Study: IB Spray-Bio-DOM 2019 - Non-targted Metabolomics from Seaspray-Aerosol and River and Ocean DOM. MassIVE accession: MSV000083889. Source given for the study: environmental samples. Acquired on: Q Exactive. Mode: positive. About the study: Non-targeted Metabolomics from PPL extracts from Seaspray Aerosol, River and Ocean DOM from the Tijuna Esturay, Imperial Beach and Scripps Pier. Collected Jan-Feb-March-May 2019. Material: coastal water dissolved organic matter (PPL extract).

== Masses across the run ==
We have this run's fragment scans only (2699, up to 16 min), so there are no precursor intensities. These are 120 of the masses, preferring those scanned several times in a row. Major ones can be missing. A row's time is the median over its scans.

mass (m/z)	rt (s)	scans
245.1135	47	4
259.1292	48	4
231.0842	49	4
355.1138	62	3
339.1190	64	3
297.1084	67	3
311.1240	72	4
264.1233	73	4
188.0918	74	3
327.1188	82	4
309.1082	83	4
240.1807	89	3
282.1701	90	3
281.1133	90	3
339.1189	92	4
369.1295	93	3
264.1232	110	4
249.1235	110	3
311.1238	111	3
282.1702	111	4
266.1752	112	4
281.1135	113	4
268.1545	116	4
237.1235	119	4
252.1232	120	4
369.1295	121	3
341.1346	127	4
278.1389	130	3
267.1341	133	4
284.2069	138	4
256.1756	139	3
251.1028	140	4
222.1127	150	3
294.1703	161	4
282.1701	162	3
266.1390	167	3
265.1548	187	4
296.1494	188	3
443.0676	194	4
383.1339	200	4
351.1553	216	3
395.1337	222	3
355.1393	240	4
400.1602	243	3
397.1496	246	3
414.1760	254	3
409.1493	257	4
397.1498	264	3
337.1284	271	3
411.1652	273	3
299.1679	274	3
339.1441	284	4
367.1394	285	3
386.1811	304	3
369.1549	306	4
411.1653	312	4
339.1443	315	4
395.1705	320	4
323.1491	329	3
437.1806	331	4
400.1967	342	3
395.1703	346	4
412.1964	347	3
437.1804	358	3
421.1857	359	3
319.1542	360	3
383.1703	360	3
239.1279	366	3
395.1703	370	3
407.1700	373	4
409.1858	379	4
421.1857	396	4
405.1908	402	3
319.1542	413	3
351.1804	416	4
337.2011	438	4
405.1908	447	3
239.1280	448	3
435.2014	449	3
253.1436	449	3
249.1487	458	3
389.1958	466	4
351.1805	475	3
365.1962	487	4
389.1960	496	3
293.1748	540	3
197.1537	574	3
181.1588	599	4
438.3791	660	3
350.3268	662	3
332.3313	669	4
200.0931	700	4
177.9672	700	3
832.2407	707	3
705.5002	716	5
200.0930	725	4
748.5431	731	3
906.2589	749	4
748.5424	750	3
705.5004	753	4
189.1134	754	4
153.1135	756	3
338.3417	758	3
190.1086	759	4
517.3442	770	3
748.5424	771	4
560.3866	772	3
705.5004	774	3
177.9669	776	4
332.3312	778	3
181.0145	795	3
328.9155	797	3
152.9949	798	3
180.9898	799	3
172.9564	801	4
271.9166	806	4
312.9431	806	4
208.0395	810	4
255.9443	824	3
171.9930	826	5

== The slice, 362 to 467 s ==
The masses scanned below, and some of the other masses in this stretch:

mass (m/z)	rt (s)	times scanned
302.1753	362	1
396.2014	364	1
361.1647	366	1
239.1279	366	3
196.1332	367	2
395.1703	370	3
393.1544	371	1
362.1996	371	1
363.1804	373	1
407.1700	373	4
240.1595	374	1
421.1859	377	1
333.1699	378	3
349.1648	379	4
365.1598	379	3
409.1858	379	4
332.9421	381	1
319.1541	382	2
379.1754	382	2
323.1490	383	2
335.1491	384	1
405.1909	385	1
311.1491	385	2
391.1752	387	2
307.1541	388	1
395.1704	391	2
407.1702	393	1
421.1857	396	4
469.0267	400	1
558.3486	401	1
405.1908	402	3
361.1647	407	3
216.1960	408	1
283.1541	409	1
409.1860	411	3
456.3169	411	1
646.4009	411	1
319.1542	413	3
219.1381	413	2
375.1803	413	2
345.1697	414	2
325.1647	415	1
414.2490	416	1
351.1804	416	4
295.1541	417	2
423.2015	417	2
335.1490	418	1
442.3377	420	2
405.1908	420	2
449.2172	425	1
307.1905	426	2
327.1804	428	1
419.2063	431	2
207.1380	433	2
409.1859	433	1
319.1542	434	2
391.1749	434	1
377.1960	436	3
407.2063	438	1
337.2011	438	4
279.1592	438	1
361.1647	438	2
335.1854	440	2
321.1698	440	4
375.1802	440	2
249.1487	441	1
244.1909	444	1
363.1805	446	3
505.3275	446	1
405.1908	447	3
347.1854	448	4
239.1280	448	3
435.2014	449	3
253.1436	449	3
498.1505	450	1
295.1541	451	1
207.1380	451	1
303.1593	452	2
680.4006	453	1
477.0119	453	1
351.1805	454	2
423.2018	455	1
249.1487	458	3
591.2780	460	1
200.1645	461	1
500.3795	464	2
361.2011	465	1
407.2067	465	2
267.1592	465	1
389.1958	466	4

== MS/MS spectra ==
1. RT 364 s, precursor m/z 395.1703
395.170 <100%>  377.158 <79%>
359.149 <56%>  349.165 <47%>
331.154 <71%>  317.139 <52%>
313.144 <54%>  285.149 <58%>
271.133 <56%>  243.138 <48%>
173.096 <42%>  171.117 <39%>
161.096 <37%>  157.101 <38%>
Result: Likely formula C20H26O8 ([M+H]+, ion C20H27O8+). Confidence 0.86.
Peak formulas, by exact mass:
- 157.101 = C12H13+
- 161.096 = C11H13O+
- 171.117 = C13H15+
- 173.096 = C12H13O+
- 243.138 = C16H19O2+
- 271.133 = C17H19O3+
- 285.149 = C18H21O3+
- 313.144 = C19H21O4+
- 317.139 = C18H21O5+ loss of C2H6O3
- 331.154 = C19H23O5+ loss of CH2O2 + H2O
- 349.165 = C19H25O6+ loss of CH2O2
- 359.149 = C20H23O6+ loss of 2 H2O
- 395.170 = C20H27O8+ (precursor)

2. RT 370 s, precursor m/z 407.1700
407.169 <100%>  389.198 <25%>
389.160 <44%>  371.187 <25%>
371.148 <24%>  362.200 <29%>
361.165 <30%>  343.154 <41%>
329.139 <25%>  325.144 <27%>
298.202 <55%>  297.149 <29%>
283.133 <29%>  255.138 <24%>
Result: Likely formula C21H26O8 ([M+H]+, ion C21H27O8+). Confidence 0.84.
Peak formulas, by exact mass:
- 255.138 = C17H19O2+
- 283.133 = C18H19O3+
- 297.149 = C19H21O3+
- 325.144 = C20H21O4+
- 329.139 = C19H21O5+ loss of C2H6O3
- 343.154 = C20H23O5+ loss of CH2O2 + H2O
- 361.165 = C20H25O6+ loss of CH2O2
- 389.160 = C21H25O7+ loss of H2O
- 407.169 = C21H27O8+ (precursor)

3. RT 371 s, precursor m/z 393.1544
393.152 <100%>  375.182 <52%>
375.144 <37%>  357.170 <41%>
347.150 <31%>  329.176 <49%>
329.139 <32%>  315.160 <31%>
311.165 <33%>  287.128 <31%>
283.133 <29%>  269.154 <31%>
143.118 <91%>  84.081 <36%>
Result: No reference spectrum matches. No confident formula. Losses from the precursor: H2O to 375.144, CH2O2 to 347.150, CH2O2 + H2O to 329.139. Fragments with one fitting formula: 143.118 C7H15N2O+, 84.081 C5H10N+.

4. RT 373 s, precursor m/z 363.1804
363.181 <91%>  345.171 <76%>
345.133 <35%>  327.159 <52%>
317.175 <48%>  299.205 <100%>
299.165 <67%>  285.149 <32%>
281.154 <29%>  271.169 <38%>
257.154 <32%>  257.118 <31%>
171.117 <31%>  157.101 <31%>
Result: Likely formula C20H26O6 ([M+H]+, ion C20H27O6+). Confidence 0.86.
Peak formulas, by exact mass:
- 157.101 = C12H13+
- 171.117 = C13H15+
- 257.118 = C16H17O3+
- 257.154 = C17H21O2+
- 271.169 = C18H23O2+ loss of C2H4O4
- 281.154 = C19H21O2+
- 285.149 = C18H21O3+ loss of C2H6O3
- 299.165 = C19H23O3+ loss of CH2O2 + H2O
- 317.175 = C19H25O4+ loss of CH2O2
- 327.159 = C20H23O4+ loss of 2 H2O
- 345.171 = C20H25O5+ loss of H2O
- 363.181 = C20H27O6+ (precursor)

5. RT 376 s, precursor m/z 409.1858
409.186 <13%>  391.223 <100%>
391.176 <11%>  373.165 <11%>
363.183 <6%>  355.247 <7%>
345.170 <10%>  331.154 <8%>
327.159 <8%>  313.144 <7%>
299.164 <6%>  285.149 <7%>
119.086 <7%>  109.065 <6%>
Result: Likely formula C21H28O8 ([M+H]+, ion C21H29O8+). Some main peaks are unassigned, so the spectrum may be mixed.

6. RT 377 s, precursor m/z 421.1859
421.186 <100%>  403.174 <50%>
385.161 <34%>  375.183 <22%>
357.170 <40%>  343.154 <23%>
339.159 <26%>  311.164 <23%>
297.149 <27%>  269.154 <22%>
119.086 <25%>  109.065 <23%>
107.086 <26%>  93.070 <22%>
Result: Likely formula C22H28O8 ([M+H]+, ion C22H29O8+). Confidence 0.86.
Peak formulas, by exact mass:
- 93.070 = C7H9+
- 107.086 = C8H11+
- 109.065 = C7H9O+
- 119.086 = C9H11+
- 269.154 = C18H21O2+
- 297.149 = C19H21O3+
- 311.164 = C20H23O3+
- 339.159 = C21H23O4+
- 343.154 = C20H23O5+ loss of C2H6O3
- 357.170 = C21H25O5+ loss of CH2O2 + H2O
- 421.186 = C22H29O8+ (precursor)
Structure candidates for C22H28O8 [M+H]+, most likely first:
- CC1CC12C(=O)C1=C(C(=O)C2O)C2(C)CCCC(C)(CC(=O)O)C2C(O)C1OC=O: 0.10
- none of these: 0.90

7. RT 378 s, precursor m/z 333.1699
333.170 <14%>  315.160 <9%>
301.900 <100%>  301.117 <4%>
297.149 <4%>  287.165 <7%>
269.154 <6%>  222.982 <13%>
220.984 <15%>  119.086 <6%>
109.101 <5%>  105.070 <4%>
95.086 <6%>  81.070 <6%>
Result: The ion is C19H25O5+. Some main peaks are unassigned, so the spectrum may be mixed.

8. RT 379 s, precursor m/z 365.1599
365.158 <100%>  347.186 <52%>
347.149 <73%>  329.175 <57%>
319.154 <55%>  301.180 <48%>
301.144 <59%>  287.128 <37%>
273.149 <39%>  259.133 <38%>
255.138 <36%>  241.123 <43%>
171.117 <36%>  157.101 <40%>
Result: Likely formula C19H24O7 ([M+H]+, ion C19H25O7+). Confidence 0.89.
Peak formulas, by exact mass:
- 157.101 = C12H13+
- 171.117 = C13H15+
- 241.123 = C16H17O2+
- 255.138 = C17H19O2+
- 259.133 = C16H19O3+
- 273.149 = C17H21O3+ loss of C2H4O4
- 287.128 = C17H19O4+ loss of C2H6O3
- 301.144 = C18H21O4+ loss of CH2O2 + H2O
- 319.154 = C18H23O5+ loss of CH2O2
- 347.149 = C19H23O6+ loss of H2O
- 365.158 = C19H25O7+ (precursor)

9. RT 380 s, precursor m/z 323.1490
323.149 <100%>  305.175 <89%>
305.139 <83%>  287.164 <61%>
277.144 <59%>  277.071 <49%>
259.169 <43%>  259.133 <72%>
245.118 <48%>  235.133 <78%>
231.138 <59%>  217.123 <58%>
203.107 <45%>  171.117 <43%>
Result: Likely formula C17H22O6 ([M+H]+, ion C17H23O6+). Confidence 0.89.
Peak formulas, by exact mass:
- 171.117 = C13H15+
- 203.107 = C13H15O2+
- 217.123 = C14H17O2+
- 231.138 = C15H19O2+ loss of C2H4O4
- 235.133 = C14H19O3+ loss of C3H4O3
- 245.118 = C15H17O3+ loss of C2H6O3
- 259.133 = C16H19O3+ loss of CH2O2 + H2O
- 277.144 = C16H21O4+ loss of CH2O2
- 305.139 = C17H21O5+ loss of H2O
- 323.149 = C17H23O6+ (precursor)

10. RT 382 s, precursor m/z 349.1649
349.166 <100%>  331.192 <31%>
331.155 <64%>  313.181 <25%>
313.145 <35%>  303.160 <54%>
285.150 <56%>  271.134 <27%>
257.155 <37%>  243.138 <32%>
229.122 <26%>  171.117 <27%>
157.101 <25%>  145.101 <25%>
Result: Likely formula C19H24O6 ([M+H]+, ion C19H25O6+). Confidence 0.88.
Peak formulas, by exact mass:
- 157.101 = C12H13+
- 171.117 = C13H15+
- 229.122 = C15H17O2+
- 243.138 = C16H19O2+
- 257.155 = C17H21O2+ loss of C2H4O4
- 303.160 = C18H23O4+ loss of CH2O2
- 313.145 = C19H21O4+ loss of 2 H2O
- 349.166 = C19H25O6+ (precursor)

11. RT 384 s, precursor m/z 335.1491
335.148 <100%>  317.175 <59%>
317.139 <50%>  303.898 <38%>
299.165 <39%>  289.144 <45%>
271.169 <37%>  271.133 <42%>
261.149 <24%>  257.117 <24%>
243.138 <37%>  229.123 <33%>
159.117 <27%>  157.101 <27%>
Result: Likely formula C18H22O6 ([M+H]+, ion C18H23O6+). Confidence 0.74.
Peak formulas, by exact mass:
- 157.101 = C12H13+
- 159.117 = C12H15+
- 229.123 = C15H17O2+
- 243.138 = C16H19O2+ loss of C2H4O4
- 257.117 = C16H17O3+ loss of C2H6O3
- 261.149 = C16H21O3+ loss of C2H2O3
- 271.133 = C17H19O3+ loss of CH2O2 + H2O
- 289.144 = C17H21O4+ loss of CH2O2
- 317.139 = C18H21O5+ loss of H2O
- 335.148 = C18H23O6+ (precursor)

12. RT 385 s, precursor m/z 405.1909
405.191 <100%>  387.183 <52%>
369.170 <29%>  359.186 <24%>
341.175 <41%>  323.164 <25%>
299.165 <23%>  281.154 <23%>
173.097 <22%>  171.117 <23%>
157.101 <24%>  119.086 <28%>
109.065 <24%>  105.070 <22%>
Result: Likely formula C22H28O7 ([M+H]+, ion C22H29O7+). Confidence 0.84.
Peak formulas, by exact mass:
- 105.070 = C8H9+
- 109.065 = C7H9O+
- 119.086 = C9H11+
- 157.101 = C12H13+
- 171.117 = C13H15+
- 173.097 = C12H13O+
- 281.154 = C19H21O2+
- 299.165 = C19H23O3+
- 323.164 = C21H23O3+
- 341.175 = C21H25O4+ loss of CH2O2 + H2O
- 359.186 = C21H27O5+ loss of CH2O2
- 369.170 = C22H25O5+ loss of 2 H2O
- 405.191 = C22H29O7+ (precursor)

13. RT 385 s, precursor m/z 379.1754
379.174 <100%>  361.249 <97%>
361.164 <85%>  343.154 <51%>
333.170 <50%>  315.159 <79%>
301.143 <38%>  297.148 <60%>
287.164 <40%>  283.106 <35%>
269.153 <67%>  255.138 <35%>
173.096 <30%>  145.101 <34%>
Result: Likely formula C20H26O7 ([M+H]+, ion C20H27O7+). Confidence 0.96.
Peak formulas, by exact mass:
- 173.096 = C12H13O+
- 255.138 = C17H19O2+
- 269.153 = C18H21O2+
- 287.164 = C18H23O3+ loss of C2H4O4
- 297.148 = C19H21O3+
- 301.143 = C18H21O4+ loss of C2H6O3
- 315.159 = C19H23O4+ loss of CH2O2 + H2O
- 333.170 = C19H25O5+ loss of CH2O2
- 343.154 = C20H23O5+ loss of 2 H2O
- 361.164 = C20H25O6+ loss of H2O
- 379.174 = C20H27O7+ (precursor)

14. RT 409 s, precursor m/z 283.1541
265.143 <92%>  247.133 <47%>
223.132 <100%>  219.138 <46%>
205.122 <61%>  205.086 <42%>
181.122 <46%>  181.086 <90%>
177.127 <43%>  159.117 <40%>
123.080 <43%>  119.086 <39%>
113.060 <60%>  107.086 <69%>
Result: Likely formula C15H22O5 ([M+H]+, ion C15H23O5+). Confidence 0.90.
Peak formulas, by exact mass:
- 107.086 = C8H11+
- 113.060 = C6H9O2+
- 119.086 = C9H11+
- 123.080 = C8H11O+
- 159.117 = C12H15+
- 177.127 = C12H17O+
- 181.086 = C10H13O3+
- 181.122 = C11H17O2+
- 205.086 = C12H13O3+
- 205.122 = C13H17O2+ loss of C2H6O3
- 219.138 = C14H19O2+ loss of CH2O2 + H2O
- 223.132 = C13H19O3+ loss of C2H4O2
- 247.133 = C15H19O3+ loss of 2 H2O

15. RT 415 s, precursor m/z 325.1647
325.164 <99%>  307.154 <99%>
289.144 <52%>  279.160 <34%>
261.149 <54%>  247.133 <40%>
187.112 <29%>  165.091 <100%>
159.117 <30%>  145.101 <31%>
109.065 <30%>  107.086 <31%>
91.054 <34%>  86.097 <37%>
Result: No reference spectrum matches. No confident formula. Losses from the precursor: H2O to 307.154, 2 H2O to 289.144, CH2O2 to 279.160, CH2O2 + H2O to 261.149. Fragments with one fitting formula: 165.091 C10H13O2+, 159.117 C12H15+, 109.065 C7H9O+, 107.086 C8H11+, 91.054 C7H7+, 86.097 C5H12N+.

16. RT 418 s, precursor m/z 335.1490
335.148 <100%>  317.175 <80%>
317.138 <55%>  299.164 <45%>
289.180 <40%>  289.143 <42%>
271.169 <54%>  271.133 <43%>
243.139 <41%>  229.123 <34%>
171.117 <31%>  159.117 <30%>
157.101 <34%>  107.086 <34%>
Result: Likely formula C18H22O6 ([M+H]+, ion C18H23O6+). Confidence 0.72.
Peak formulas, by exact mass:
- 107.086 = C8H11+
- 157.101 = C12H13+
- 159.117 = C12H15+
- 171.117 = C13H15+
- 229.123 = C15H17O2+
- 243.139 = C16H19O2+ loss of C2H4O4
- 271.133 = C17H19O3+ loss of CH2O2 + H2O
- 289.143 = C17H21O4+ loss of CH2O2
- 317.138 = C18H21O5+ loss of H2O
- 335.148 = C18H23O6+ (precursor)

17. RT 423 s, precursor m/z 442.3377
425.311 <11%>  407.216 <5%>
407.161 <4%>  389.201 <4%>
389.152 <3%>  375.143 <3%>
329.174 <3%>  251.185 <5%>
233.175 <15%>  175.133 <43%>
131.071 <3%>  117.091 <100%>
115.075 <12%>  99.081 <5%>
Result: [M+NH4]+ of C21H44O8; best candidate, uncertain: PPG (7), CC(O)COC(C)COC(C)COC(C)COC(C)COC(C)COC(C)CO. Confidence 0.64. Likely class: Organooxygen compounds.
Peak formulas, by exact mass:
- 99.081 = C6H11O+
- 115.075 = C6H11O2+
- 117.091 = C6H13O2+
- 175.133 = C9H19O3+
- 233.175 = C12H25O4+
- 251.185 = C12H27O5+
- 425.311 = C21H45O8+ loss of NH3
Structure candidates for C21H44O8 [M+NH4]+, most likely first:
- PPG (7), CC(O)COC(C)COC(C)COC(C)COC(C)COC(C)COC(C)CO: 0.64
- CC(O)COCC(C)OCC(C)OCC(C)OCC(C)OCC(C)OCC(C)O: 0.04
- none of these: 0.32

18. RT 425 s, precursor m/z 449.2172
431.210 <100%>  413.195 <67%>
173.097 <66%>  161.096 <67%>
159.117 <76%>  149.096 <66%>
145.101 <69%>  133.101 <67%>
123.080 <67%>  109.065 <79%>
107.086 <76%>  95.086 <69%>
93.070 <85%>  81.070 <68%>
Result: Likely formula C24H32O8 ([M+H]+, ion C24H33O8+). Confidence 0.83.
Peak formulas, by exact mass:
- 81.070 = C6H9+
- 93.070 = C7H9+
- 95.086 = C7H11+
- 107.086 = C8H11+
- 109.065 = C7H9O+
- 123.080 = C8H11O+
- 133.101 = C10H13+
- 149.096 = C10H13O+
- 159.117 = C12H15+
- 161.096 = C11H13O+
- 173.097 = C12H13O+
- 413.195 = C24H29O6+ loss of 2 H2O

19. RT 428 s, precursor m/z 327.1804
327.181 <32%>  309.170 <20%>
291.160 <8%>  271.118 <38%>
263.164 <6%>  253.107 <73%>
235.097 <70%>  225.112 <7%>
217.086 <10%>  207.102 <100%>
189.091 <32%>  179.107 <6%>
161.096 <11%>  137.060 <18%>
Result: Likely formula C17H26O6 ([M+H]+, ion C17H27O6+). Confidence 0.81.
Peak formulas, by exact mass:
- 137.060 = C8H9O2+
- 161.096 = C11H13O+
- 179.107 = C11H15O2+
- 207.102 = C12H15O3+
- 225.112 = C12H17O4+
- 253.107 = C13H17O5+ loss of C4H10O
- 263.164 = C16H23O3+ loss of CH2O2 + H2O
- 271.118 = C13H19O6+ loss of C4H8
- 291.160 = C17H23O4+ loss of 2 H2O
- 309.170 = C17H25O5+ loss of H2O
- 327.181 = C17H27O6+ (precursor)

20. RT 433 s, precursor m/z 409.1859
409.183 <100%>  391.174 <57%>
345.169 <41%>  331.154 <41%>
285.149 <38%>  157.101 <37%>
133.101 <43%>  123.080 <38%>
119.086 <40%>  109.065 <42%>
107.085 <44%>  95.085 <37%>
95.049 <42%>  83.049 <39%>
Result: Likely formula C21H28O8 ([M+H]+, ion C21H29O8+). Confidence 0.84.
Peak formulas, by exact mass:
- 83.049 = C5H7O+
- 95.049 = C6H7O+
- 95.085 = C7H11+
- 107.085 = C8H11+
- 109.065 = C7H9O+
- 119.086 = C9H11+
- 123.080 = C8H11O+
- 133.101 = C10H13+
- 157.101 = C12H13+
- 285.149 = C18H21O3+
- 331.154 = C19H23O5+ loss of C2H6O3
- 345.169 = C20H25O5+ loss of CH2O2 + H2O
- 409.183 = C21H29O8+ (precursor)

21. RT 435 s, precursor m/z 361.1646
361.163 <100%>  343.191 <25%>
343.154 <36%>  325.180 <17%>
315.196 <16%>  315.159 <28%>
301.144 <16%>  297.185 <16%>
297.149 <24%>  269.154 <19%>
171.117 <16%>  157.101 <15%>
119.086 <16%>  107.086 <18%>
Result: Likely formula C20H24O6 ([M+H]+, ion C20H25O6+). Confidence 0.85.
Peak formulas, by exact mass:
- 107.086 = C8H11+
- 119.086 = C9H11+
- 157.101 = C12H13+
- 171.117 = C13H15+
- 269.154 = C18H21O2+ loss of C2H4O4
- 297.149 = C19H21O3+ loss of CH2O2 + H2O
- 301.144 = C18H21O4+ loss of C2H4O2
- 315.159 = C19H23O4+ loss of CH2O2
- 343.154 = C20H23O5+ loss of H2O
- 361.163 = C20H25O6+ (precursor)

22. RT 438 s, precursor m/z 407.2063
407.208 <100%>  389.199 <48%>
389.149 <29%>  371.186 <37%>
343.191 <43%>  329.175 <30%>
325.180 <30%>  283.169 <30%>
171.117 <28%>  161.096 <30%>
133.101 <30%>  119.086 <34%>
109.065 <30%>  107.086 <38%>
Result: Likely formula C22H30O7 ([M+H]+, ion C22H31O7+). Confidence 0.89.
Peak formulas, by exact mass:
- 107.086 = C8H11+
- 109.065 = C7H9O+
- 119.086 = C9H11+
- 133.101 = C10H13+
- 161.096 = C11H13O+
- 171.117 = C13H15+
- 283.169 = C19H23O2+
- 325.180 = C21H25O3+
- 329.175 = C20H25O4+ loss of C2H6O3
- 343.191 = C21H27O4+ loss of CH2O2 + H2O
- 371.186 = C22H27O5+ loss of 2 H2O
- 407.208 = C22H31O7+ (precursor)

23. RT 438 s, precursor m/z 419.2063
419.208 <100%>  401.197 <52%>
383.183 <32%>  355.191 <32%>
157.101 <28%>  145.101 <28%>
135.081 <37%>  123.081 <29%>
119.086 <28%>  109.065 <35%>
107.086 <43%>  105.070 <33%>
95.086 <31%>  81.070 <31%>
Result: Likely formula C23H30O7 ([M+H]+, ion C23H31O7+). Confidence 0.71.
Peak formulas, by exact mass:
- 81.070 = C6H9+
- 95.086 = C7H11+
- 105.070 = C8H9+
- 107.086 = C8H11+
- 109.065 = C7H9O+
- 119.086 = C9H11+
- 123.081 = C8H11O+
- 135.081 = C9H11O+
- 157.101 = C12H13+
- 355.191 = C22H27O4+ loss of CH2O2 + H2O
- 401.197 = C23H29O6+ loss of H2O
- 419.208 = C23H31O7+ (precursor)

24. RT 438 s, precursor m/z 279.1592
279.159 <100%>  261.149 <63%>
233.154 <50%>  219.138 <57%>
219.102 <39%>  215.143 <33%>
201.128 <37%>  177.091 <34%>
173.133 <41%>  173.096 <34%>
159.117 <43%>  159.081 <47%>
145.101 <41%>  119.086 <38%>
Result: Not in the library, but it fragments like Damsin (C=C1C(=O)OC2C1CCC(C)C1CCC(=O)C12C) offset by +30.0106 = +CH2O. (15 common, 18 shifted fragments) Formula C16H22O4, [M+H]+. The link is tentative.
Peak formulas, by exact mass:
- 119.086 = C9H11+
- 159.081 = C11H11O+
- 159.117 = C12H15+
- 173.096 = C12H13O+
- 177.091 = C11H13O2+
- 201.128 = C14H17O+ loss of C2H6O3
- 215.143 = C15H19O+ loss of CH2O2 + H2O
- 219.102 = C13H15O3+ loss of C3H8O
- 219.138 = C14H19O2+ loss of C2H4O2
- 233.154 = C15H21O2+ loss of CH2O2
- 261.149 = C16H21O3+ loss of H2O
- 279.159 = C16H23O4+ (precursor)

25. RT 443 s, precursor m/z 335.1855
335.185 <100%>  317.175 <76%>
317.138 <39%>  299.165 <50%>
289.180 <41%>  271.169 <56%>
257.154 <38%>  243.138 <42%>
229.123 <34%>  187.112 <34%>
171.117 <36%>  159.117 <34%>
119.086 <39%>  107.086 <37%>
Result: The ion is C19H27O5+. Confidence 1.00.
Peak formulas, by exact mass:
- 107.086 = C8H11+
- 119.086 = C9H11+
- 159.117 = C12H15+
- 171.117 = C13H15+
- 187.112 = C13H15O+
- 229.123 = C15H17O2+
- 243.138 = C16H19O2+ loss of C3H8O3
- 257.154 = C17H21O2+ loss of C2H6O3
- 271.169 = C18H23O2+ loss of CH2O2 + H2O
- 289.180 = C18H25O3+ loss of CH2O2
- 299.165 = C19H23O3+ loss of 2 H2O
- 317.175 = C19H25O4+ loss of H2O
- 335.185 = C19H27O5+ (precursor)

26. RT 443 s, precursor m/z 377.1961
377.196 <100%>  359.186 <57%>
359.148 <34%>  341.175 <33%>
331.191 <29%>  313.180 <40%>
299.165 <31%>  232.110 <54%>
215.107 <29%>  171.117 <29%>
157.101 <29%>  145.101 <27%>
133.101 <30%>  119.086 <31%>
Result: The ion is C21H29O6+. Confidence 1.00.
Peak formulas, by exact mass:
- 119.086 = C9H11+
- 133.101 = C10H13+
- 157.101 = C12H13+
- 171.117 = C13H15+
- 215.107 = C14H15O2+
- 232.110 = C14H16O3+•
- 299.165 = C19H23O3+ loss of C2H6O3
- 313.180 = C20H25O3+ loss of CH2O2 + H2O
- 331.191 = C20H27O4+ loss of CH2O2
- 341.175 = C21H25O4+ loss of 2 H2O
- 359.186 = C21H27O5+ loss of H2O
- 377.196 = C21H29O6+ (precursor)

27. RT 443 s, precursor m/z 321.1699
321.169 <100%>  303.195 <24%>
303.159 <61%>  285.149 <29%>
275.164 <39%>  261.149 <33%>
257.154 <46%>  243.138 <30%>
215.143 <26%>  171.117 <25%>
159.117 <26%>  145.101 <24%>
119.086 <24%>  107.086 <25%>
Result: Likely formula C18H24O5 ([M+H]+, ion C18H25O5+). Confidence 0.90.
Peak formulas, by exact mass:
- 107.086 = C8H11+
- 119.086 = C9H11+
- 159.117 = C12H15+
- 171.117 = C13H15+
- 215.143 = C15H19O+
- 243.138 = C16H19O2+ loss of C2H6O3
- 257.154 = C17H21O2+ loss of CH2O2 + H2O
- 261.149 = C16H21O3+ loss of C2H4O2
- 275.164 = C17H23O3+ loss of CH2O2
- 285.149 = C18H21O3+ loss of 2 H2O
- 303.159 = C18H23O4+ loss of H2O
- 321.169 = C18H25O5+ (precursor)

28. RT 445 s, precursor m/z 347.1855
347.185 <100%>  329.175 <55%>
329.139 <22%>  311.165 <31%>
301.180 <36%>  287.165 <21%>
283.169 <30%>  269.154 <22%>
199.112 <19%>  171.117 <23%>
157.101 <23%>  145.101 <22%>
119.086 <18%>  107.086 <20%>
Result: The ion is C20H27O5+. Confidence 1.00.
Peak formulas, by exact mass:
- 107.086 = C8H11+
- 119.086 = C9H11+
- 157.101 = C12H13+
- 171.117 = C13H15+
- 199.112 = C14H15O+
- 269.154 = C18H21O2+ loss of C2H6O3
- 283.169 = C19H23O2+ loss of CH2O2 + H2O
- 287.165 = C18H23O3+ loss of C2H4O2
- 301.180 = C19H25O3+ loss of CH2O2
- 311.165 = C20H23O3+ loss of 2 H2O
- 329.175 = C20H25O4+ loss of H2O
- 347.185 = C20H27O5+ (precursor)

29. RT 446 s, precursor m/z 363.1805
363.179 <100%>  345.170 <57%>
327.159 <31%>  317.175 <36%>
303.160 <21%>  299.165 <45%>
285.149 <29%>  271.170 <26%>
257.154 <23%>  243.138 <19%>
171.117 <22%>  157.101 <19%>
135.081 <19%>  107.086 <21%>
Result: Likely formula C20H26O6 ([M+H]+, ion C20H27O6+). Confidence 0.93.
Peak formulas, by exact mass:
- 107.086 = C8H11+
- 135.081 = C9H11O+
- 157.101 = C12H13+
- 171.117 = C13H15+
- 243.138 = C16H19O2+
- 257.154 = C17H21O2+
- 271.170 = C18H23O2+ loss of C2H4O4
- 285.149 = C18H21O3+ loss of C2H6O3
- 299.165 = C19H23O3+ loss of CH2O2 + H2O
- 303.160 = C18H23O4+ loss of C2H4O2
- 317.175 = C19H25O4+ loss of CH2O2
- 327.159 = C20H23O4+ loss of 2 H2O
- 345.170 = C20H25O5+ loss of H2O
- 363.179 = C20H27O6+ (precursor)

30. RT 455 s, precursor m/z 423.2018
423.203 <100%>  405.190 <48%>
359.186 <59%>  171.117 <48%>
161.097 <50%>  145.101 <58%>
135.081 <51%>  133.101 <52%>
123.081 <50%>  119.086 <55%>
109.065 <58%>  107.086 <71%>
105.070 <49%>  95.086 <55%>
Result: Likely formula C22H30O8 ([M+H]+, ion C22H31O8+). Confidence 0.73.
Peak formulas, by exact mass:
- 95.086 = C7H11+
- 105.070 = C8H9+
- 107.086 = C8H11+
- 109.065 = C7H9O+
- 119.086 = C9H11+
- 123.081 = C8H11O+
- 133.101 = C10H13+
- 135.081 = C9H11O+
- 161.097 = C11H13O+
- 171.117 = C13H15+
- 359.186 = C21H27O5+ loss of CH2O2 + H2O
- 405.190 = C22H29O7+ loss of H2O
- 423.203 = C22H31O8+ (precursor)

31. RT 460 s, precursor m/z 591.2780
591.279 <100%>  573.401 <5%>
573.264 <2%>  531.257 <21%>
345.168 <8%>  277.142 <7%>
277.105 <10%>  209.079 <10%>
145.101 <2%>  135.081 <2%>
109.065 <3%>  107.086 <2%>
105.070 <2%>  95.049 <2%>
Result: Likely formula C29H44O11 ([M+Na]+, ion C29H44NaO11+). Confidence 0.94.
Peak formulas, by exact mass:
- 95.049 = C6H7O+
- 105.070 = C8H9+
- 107.086 = C8H11+
- 109.065 = C7H9O+
- 135.081 = C9H11O+
- 209.079 = C9H14NaO4+
- 277.105 = C13H18NaO5+
- 277.142 = C14H22NaO4+
- 345.168 = C18H26NaO5+
- 531.257 = C27H40NaO9+ loss of C2H4O2
- 591.279 = C29H44NaO11+ (precursor)

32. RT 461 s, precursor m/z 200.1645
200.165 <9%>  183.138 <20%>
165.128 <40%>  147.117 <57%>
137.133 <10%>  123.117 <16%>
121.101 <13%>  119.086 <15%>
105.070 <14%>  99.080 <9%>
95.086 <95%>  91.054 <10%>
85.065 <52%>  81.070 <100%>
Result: The ion is C11H22NO2+. Confidence 0.96.
Peak formulas, by exact mass:
- 81.070 = C6H9+
- 85.065 = C5H9O+
- 91.054 = C7H7+
- 95.086 = C7H11+
- 99.080 = C6H11O+
- 105.070 = C8H9+
- 119.086 = C9H11+
- 121.101 = C9H13+
- 123.117 = C9H15+ loss of C2H7NO2
- 137.133 = C10H17+ loss of CH5NO2
- 147.117 = C11H15+ loss of 2 H2O + NH3
- 165.128 = C11H17O+ loss of H2O + NH3
- 183.138 = C11H19O2+ loss of NH3
- 200.165 = C11H22NO2+ (precursor)

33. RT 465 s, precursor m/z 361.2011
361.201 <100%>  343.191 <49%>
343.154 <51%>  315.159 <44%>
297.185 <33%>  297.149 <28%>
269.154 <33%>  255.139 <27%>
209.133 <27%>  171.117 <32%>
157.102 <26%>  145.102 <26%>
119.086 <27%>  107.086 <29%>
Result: The ion is C21H29O5+. Confidence 1.00.
Peak formulas, by exact mass:
- 107.086 = C8H11+
- 119.086 = C9H11+
- 157.102 = C12H13+
- 171.117 = C13H15+
- 209.133 = C16H17+
- 255.139 = C17H19O2+
- 269.154 = C18H21O2+ loss of C3H8O3
- 297.149 = C19H21O3+
- 297.185 = C20H25O2+ loss of CH2O2 + H2O
- 315.159 = C19H23O4+ loss of C2H6O
- 343.191 = C21H27O4+ loss of H2O
- 361.201 = C21H29O5+ (precursor)

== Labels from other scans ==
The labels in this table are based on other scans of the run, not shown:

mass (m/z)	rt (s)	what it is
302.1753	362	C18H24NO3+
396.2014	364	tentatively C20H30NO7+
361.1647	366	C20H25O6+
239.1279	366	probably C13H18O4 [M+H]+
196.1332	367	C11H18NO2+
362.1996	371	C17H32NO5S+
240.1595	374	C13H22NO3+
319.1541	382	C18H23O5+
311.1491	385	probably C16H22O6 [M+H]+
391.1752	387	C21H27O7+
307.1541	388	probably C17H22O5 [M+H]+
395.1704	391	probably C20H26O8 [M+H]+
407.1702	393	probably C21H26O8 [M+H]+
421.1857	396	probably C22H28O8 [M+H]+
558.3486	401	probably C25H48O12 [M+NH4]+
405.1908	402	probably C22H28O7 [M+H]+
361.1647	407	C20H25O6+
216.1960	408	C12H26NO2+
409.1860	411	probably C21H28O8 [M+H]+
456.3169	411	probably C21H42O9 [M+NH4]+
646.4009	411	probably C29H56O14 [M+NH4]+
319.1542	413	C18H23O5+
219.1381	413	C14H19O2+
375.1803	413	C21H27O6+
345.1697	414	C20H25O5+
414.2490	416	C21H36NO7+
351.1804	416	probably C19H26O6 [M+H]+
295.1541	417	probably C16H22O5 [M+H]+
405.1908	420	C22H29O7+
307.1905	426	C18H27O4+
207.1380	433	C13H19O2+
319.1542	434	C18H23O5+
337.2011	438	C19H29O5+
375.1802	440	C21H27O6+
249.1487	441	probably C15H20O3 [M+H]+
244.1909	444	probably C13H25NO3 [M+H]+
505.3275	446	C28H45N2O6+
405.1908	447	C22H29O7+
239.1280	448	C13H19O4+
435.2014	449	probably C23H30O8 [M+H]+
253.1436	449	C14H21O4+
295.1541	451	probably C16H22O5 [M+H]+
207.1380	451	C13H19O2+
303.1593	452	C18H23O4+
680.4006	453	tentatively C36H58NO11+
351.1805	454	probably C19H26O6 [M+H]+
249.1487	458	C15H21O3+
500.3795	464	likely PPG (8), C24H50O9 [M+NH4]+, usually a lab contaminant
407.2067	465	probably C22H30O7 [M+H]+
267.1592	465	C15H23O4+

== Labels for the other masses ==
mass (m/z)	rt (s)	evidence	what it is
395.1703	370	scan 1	probably C20H26O8 [M+H]+
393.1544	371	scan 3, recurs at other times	no label (perhaps background, or a peak's tail)
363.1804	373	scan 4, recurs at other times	probably C20H26O6 [M+H]+ (perhaps background, or a peak's tail)
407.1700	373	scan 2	probably C21H26O8 [M+H]+
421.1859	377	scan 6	probably C22H28O8 [M+H]+
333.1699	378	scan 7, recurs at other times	probably C19H25O5+ (the spectrum may be mixed) (perhaps background, or a peak's tail)
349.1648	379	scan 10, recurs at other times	probably C19H24O6 [M+H]+ (perhaps background, or a peak's tail)
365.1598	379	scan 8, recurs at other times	probably C19H24O7 [M+H]+ (perhaps background, or a peak's tail)
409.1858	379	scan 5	probably C21H28O8 [M+H]+ (the spectrum may be mixed)
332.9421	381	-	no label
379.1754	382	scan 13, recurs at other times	probably C20H26O7 [M+H]+ (perhaps background, or a peak's tail)
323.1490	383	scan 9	probably C17H22O6 [M+H]+
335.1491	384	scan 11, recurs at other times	probably C18H22O6 [M+H]+ (perhaps background, or a peak's tail)
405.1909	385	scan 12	probably C22H28O7 [M+H]+
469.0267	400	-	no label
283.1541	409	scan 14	probably C15H22O5 [M+H]+
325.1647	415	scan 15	no label
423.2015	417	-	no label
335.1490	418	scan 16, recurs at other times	probably C18H22O6 [M+H]+ (perhaps background, or a peak's tail)
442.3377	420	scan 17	tentatively PPG (7), C21H44O8 [M+NH4]+, usually a lab contaminant
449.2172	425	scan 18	probably C24H32O8 [M+H]+
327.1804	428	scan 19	probably C17H26O6 [M+H]+
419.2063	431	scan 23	probably C23H30O7 [M+H]+
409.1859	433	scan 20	probably C21H28O8 [M+H]+
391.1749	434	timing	probably [M+H-H2O]+ of the molecule that gives 409.1859 (C21H28O8)
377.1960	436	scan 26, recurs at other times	C21H29O6+ (perhaps background, or a peak's tail)
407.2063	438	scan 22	probably C22H30O7 [M+H]+
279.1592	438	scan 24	probably C16H22O4 [M+H]+
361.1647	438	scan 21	probably C20H24O6 [M+H]+
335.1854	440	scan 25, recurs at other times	C19H27O5+ (perhaps background, or a peak's tail)
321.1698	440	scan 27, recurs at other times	probably C18H24O5 [M+H]+ (perhaps background, or a peak's tail)
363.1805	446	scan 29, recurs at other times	probably C20H26O6 [M+H]+ (perhaps background, or a peak's tail)
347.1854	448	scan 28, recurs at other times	C20H27O5+ (perhaps background, or a peak's tail)
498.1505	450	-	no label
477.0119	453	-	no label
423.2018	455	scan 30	probably C22H30O8 [M+H]+
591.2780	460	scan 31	probably C29H44O11 [M+Na]+
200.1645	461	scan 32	C11H22NO2+
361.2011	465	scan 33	C21H29O5+
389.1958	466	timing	probably [M+H-H2O]+ of the molecule that gives 407.2067 (C22H30O7)

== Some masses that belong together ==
- At 433 s, 2 masses probably come from one molecule, C21H28O8: 409.1859 [M+H]+ and 391.1749 [M+H-H2O]+.
- At 465 s, 2 masses probably come from one molecule, C22H30O7: 407.2067 [M+H]+ and 389.1958 [M+H-H2O]+.